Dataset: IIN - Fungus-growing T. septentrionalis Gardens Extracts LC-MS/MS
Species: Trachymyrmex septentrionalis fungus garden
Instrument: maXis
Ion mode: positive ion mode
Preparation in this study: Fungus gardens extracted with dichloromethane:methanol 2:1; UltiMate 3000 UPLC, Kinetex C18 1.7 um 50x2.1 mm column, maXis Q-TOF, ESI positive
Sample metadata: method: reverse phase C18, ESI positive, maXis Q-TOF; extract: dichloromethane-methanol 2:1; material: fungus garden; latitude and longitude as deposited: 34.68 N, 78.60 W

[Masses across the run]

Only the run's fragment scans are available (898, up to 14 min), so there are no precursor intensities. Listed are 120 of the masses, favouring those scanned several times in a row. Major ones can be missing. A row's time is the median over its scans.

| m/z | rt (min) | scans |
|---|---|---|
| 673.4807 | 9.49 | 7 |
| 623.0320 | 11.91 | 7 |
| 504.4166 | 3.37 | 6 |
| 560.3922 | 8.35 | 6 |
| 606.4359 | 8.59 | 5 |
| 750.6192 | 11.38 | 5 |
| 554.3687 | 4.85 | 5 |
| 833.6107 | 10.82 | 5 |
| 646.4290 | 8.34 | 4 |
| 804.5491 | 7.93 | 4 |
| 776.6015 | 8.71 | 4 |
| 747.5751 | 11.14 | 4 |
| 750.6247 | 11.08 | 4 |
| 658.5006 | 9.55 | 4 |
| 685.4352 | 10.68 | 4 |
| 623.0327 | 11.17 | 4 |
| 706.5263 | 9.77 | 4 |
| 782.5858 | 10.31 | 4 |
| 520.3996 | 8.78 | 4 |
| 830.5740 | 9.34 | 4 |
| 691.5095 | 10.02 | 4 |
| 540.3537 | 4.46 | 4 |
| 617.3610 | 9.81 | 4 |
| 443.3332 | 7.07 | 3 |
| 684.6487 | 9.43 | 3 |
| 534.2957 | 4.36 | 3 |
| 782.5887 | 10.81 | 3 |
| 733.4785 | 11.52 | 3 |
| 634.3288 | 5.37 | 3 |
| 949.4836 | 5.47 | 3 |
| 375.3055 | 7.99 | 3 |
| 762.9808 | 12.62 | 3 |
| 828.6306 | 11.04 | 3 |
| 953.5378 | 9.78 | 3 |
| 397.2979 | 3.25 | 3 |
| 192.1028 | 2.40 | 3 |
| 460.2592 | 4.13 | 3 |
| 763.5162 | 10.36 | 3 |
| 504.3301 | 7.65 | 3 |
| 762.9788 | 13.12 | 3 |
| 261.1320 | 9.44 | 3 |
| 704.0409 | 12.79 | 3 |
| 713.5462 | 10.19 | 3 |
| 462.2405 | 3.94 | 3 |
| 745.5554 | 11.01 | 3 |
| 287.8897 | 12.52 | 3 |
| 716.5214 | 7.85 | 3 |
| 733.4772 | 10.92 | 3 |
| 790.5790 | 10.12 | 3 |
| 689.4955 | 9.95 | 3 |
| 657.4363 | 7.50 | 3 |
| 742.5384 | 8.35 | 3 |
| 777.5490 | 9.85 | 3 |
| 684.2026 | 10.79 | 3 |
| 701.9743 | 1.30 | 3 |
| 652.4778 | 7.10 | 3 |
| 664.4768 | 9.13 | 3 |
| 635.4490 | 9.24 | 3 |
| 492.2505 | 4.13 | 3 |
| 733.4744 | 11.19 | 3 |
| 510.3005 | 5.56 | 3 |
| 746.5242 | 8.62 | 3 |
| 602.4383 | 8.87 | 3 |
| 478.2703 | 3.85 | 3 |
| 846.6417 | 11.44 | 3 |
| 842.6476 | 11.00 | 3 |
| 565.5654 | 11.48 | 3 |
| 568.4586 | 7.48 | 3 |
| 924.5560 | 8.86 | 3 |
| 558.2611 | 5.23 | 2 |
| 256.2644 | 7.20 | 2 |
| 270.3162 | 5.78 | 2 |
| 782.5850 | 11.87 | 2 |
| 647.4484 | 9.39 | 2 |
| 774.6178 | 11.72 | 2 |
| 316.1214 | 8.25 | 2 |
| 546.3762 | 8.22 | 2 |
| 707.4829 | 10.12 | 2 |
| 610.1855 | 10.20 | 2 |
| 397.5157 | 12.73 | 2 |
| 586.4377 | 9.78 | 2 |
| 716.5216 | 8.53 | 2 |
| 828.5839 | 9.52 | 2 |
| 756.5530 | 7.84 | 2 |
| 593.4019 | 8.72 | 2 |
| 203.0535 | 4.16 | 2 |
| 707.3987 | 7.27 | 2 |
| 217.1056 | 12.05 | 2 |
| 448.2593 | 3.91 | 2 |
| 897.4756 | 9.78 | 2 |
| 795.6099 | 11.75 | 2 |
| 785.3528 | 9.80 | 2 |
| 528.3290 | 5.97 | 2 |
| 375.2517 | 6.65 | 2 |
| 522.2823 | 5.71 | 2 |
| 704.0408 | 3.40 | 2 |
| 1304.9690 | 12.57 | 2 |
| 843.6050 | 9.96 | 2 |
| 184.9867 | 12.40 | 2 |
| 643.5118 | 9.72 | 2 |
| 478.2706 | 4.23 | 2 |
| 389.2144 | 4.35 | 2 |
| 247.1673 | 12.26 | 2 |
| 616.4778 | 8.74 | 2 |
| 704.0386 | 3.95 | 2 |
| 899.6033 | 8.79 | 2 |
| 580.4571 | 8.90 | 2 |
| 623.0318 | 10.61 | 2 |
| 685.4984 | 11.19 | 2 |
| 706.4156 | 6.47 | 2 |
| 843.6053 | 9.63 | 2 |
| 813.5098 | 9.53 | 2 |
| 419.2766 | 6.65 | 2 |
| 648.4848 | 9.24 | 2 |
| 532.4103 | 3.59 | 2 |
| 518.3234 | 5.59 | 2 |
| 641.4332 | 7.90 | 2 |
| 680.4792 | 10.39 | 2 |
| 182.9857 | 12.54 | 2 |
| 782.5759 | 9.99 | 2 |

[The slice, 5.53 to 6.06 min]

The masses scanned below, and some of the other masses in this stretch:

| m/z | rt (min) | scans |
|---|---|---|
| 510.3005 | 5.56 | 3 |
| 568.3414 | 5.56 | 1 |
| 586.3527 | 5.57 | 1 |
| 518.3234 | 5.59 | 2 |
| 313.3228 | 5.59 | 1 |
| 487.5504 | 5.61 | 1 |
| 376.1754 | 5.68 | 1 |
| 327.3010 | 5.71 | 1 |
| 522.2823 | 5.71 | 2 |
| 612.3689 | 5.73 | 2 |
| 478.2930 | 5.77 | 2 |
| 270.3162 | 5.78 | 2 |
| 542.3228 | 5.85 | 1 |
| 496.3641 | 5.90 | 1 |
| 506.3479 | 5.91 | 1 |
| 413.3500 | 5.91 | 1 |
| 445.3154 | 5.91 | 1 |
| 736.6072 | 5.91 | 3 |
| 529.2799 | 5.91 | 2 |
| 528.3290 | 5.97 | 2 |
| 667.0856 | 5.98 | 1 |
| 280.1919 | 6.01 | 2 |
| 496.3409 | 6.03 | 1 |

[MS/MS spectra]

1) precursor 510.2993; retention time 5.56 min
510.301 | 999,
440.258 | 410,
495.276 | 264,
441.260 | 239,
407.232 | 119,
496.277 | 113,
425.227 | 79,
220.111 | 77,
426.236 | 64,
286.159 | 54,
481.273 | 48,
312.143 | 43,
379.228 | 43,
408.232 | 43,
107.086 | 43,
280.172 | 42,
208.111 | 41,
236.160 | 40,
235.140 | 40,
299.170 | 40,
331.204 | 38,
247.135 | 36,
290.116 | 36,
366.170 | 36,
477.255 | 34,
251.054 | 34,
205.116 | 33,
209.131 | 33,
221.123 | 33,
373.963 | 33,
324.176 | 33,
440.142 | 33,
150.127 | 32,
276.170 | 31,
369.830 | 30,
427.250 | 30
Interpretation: Fragments with one fitting formula: 150.127 C10H16N+, 107.086 C8H11+. No confident formula. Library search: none.

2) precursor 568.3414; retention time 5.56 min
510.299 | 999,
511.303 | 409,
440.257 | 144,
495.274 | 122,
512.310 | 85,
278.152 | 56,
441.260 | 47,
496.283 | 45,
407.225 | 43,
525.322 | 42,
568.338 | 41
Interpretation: Tentative formulas, best first: C30H51NO7P+, score 0.15. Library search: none.

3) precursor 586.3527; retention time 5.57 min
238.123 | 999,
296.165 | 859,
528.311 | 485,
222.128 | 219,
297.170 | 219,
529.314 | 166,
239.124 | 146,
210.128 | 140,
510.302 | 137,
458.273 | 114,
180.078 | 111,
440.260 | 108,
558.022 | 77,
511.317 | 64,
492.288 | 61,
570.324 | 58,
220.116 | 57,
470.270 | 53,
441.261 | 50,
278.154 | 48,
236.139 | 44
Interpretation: Tentative formulas, best first: C37H48NO5+, score 0.22. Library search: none.

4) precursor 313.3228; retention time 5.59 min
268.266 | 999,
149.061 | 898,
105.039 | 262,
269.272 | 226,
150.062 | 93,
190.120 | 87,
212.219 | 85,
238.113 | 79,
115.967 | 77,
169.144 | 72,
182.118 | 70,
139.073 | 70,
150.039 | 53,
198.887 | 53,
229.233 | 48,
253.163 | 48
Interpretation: Best ion formula, uncertain: C19H41N2O+. This scan alone may not settle the call.

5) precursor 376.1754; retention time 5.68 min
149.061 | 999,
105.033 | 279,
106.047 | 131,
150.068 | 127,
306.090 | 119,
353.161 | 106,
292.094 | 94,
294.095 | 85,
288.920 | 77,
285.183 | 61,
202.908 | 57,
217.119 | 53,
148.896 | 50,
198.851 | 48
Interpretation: Triethylene glycol dibenzoate, O=C(OCCOCCOCCOC(=O)c1ccccc1)c1ccccc1; C20H22O6, [M+NH4]+. No standard was run. Class: Benzene and substituted derivatives.
Peaks:
  294.095 C14H16NO6+ loss of C6H10
  285.183 C19H25O2+ loss of CHNO4
  149.061 C9H9O2+ (*CCOC(=O)c1ccccc1)
  105.033 C7H5O+ benzoyl
Structure candidates for C20H22O6 [M+NH4]+, most likely first:
  Triethylene glycol dibenzoate, O=C(OCCOCCOCCOC(=O)c1ccccc1)c1ccccc1, p=0.92
  none of these, p=0.08

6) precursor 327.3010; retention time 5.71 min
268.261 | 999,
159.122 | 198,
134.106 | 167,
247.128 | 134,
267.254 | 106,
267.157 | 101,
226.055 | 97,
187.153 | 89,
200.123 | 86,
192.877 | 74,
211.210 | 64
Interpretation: Tentative formulas, best first: C19H39N2O2+, score 0.25. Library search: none.

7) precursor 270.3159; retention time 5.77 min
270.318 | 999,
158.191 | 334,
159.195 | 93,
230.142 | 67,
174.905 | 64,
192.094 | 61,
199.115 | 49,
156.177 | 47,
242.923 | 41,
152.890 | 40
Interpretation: Ion formula C18H40N+; adduct and structure open. This scan alone may not settle the call.

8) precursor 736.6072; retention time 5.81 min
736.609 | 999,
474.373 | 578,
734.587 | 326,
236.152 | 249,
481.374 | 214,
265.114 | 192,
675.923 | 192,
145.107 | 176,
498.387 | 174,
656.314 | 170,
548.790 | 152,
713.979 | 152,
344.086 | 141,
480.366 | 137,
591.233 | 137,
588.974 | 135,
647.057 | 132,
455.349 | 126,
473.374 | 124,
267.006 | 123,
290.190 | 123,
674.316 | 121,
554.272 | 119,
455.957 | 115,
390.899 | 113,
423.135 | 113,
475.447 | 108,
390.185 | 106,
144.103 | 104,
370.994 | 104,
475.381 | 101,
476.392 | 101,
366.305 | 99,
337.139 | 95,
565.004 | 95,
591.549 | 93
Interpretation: Best ion formula, uncertain: C44H82NO7+.

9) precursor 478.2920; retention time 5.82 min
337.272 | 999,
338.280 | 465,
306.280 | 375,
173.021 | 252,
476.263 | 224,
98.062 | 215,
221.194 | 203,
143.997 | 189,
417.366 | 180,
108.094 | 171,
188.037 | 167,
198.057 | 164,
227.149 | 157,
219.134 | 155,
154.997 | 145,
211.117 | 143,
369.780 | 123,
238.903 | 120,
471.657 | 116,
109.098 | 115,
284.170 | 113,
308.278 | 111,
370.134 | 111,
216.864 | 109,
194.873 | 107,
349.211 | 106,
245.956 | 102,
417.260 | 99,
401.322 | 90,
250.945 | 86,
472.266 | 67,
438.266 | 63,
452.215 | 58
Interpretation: LPE 18:2, C23H44NO7P, [M+H]+; lysophosphatidylethanolamine by its class-specific fragments.
Peaks:
  349.211 C17H34O5P+
  338.280 C17H41NO3P+
  337.272 C21H37O3+
  306.280 C20H36NO+
  173.021 C3H10O6P+

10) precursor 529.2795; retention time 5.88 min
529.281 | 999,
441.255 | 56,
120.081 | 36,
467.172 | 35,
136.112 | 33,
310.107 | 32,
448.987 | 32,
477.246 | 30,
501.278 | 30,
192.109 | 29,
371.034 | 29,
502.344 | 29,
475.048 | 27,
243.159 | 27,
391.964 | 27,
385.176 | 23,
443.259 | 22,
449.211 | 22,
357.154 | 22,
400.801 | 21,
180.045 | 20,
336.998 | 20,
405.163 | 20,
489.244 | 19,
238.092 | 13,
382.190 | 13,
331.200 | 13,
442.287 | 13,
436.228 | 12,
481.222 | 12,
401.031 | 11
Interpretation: Fragments with one fitting formula: 136.112 C9H14N+, 120.081 C8H10N+. Commonly read as 120.081 (phenylalanine immonium), though other structures fit. No confident formula. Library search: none.

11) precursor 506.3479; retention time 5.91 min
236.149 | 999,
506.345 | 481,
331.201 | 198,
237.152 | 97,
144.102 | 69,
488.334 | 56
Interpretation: LDGTS 19:5, C29H47NO6, [M+H]+; lyso-DGTS or lyso-DGTA betaine lipid by its class-specific fragments. The chain is known only by its carbons and double bonds.
Peaks:
  506.345 C29H48NO6+ (precursor)
  488.334 C29H46NO5+ loss of H2O
  236.149 C10H22NO5+
  144.102 C7H14NO2+

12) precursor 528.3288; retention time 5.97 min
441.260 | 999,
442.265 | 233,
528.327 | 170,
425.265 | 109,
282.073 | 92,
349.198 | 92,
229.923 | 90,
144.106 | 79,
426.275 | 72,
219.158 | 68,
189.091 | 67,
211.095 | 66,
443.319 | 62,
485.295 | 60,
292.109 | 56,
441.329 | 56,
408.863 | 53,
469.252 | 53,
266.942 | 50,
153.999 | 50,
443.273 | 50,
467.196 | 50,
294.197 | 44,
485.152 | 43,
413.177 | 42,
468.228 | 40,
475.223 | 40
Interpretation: Elutes with scan 11, and the two masses fit one molecule, C29H47NO6, as [M+H]+ there and [M+Na]+ here. Probably LDGTS 19:5, C29H47NO6, as [M+Na]+. This ion alone may not settle the call.
Peaks:
  528.327 C29H47NNaO6+ (precursor)
  469.252 C26H38NaO6+ loss of C3H9N
  443.319 C28H43O4+ loss of CH4NNaO2
  443.273 C25H40NaO5+ loss of C4H7NO
  219.158 C11H23O4+
  189.091 C12H13O2+

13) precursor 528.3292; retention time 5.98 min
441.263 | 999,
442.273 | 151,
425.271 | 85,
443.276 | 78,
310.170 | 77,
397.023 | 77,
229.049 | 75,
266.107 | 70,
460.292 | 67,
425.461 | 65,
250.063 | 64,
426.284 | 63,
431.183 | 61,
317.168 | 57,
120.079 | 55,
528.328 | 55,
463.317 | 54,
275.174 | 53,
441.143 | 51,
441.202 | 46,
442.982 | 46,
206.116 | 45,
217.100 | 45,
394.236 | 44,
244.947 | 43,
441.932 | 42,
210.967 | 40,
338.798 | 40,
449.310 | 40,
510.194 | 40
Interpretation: Elutes with scan 11, and the two masses fit one molecule, C29H47NO6, as [M+H]+ there and [M+Na]+ here. Tentatively the lipid LDGTS 19:5 (C29H47NO6, [M+Na]+). This ion alone may not settle the call.
Peaks:
  528.328 C29H47NNaO6+ (precursor)
  425.271 C27H37O4+
  394.236 C23H33NNaO3+

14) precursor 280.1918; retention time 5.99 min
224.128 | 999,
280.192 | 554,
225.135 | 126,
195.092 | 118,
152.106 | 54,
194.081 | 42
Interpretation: C16H26NO3+; most likely C16H25NO3 as [M+H]+. No structure assigned.
Peaks:
  280.192 C16H26NO3+ (precursor)
  224.128 C12H18NO3+ loss of C4H8
  194.081 C10H12NO3+ loss of C6H14
  152.106 C9H14NO+

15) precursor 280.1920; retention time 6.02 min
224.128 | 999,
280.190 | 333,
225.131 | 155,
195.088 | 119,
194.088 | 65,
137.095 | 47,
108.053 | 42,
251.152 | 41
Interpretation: C16H26NO3+; most likely C16H25NO3 as [M+H]+. No structure assigned. This scan alone may not settle the call.
Peaks:
  280.190 C16H26NO3+ (precursor)
  224.128 C12H18NO3+ loss of C4H8
  137.095 C9H13O+

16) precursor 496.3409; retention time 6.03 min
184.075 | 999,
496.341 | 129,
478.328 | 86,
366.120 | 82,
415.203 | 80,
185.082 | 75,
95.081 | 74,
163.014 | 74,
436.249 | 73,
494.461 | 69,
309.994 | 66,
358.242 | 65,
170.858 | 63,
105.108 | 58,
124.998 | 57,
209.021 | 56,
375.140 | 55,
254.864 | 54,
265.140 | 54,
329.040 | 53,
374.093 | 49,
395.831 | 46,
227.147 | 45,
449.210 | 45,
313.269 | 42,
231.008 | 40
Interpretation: Ion formula C24H51NO7P+; adduct and structure open. Class: Glycerophospholipids.
Peaks:
  496.341 C24H51NO7P+ (precursor)
  478.328 C24H49NO6P+ loss of H2O
  209.021 C6H10O6P+
  184.075 C12H10NO+
  163.014 C5H8O4P+

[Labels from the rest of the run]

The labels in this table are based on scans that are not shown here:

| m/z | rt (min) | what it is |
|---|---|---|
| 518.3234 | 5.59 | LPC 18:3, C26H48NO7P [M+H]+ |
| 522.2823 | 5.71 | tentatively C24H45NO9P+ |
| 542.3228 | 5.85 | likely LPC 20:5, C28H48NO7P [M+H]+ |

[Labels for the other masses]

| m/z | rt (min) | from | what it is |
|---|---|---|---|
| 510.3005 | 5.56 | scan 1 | unknown |
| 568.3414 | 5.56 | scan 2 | unknown |
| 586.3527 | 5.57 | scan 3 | unknown |
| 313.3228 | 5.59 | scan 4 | tentatively C19H41N2O+ |
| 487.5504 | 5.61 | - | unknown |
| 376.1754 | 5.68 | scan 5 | Triethylene glycol dibenzoate, C20H22O6 [M+NH4]+, usually a lab contaminant |
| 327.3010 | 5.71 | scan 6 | unknown |
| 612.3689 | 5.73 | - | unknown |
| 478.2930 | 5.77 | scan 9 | LPE 18:2, C23H44NO7P [M+H]+ |
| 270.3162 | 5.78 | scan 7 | probably C18H40N+ |
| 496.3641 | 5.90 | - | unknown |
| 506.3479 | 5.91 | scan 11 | LDGTS 19:5, C29H47NO6 [M+H]+ |
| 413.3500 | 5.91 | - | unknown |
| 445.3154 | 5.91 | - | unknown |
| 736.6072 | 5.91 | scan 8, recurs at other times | tentatively C44H82NO7+ (perhaps background, or a peak's tail) |
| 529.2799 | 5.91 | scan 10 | unknown |
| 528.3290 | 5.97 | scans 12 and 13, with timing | probably [M+Na]+ of the molecule that gives 506.3479 (LDGTS 19:5) |
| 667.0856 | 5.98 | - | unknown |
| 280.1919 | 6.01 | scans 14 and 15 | probably C16H25NO3 [M+H]+ |
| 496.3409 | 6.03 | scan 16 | C24H51NO7P+ |

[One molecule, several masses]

- At 5.91 min, 2 masses probably come from one molecule, LDGTS 19:5 (C29H47NO6): 506.3479 [M+H]+ and 528.3290 [M+Na]+.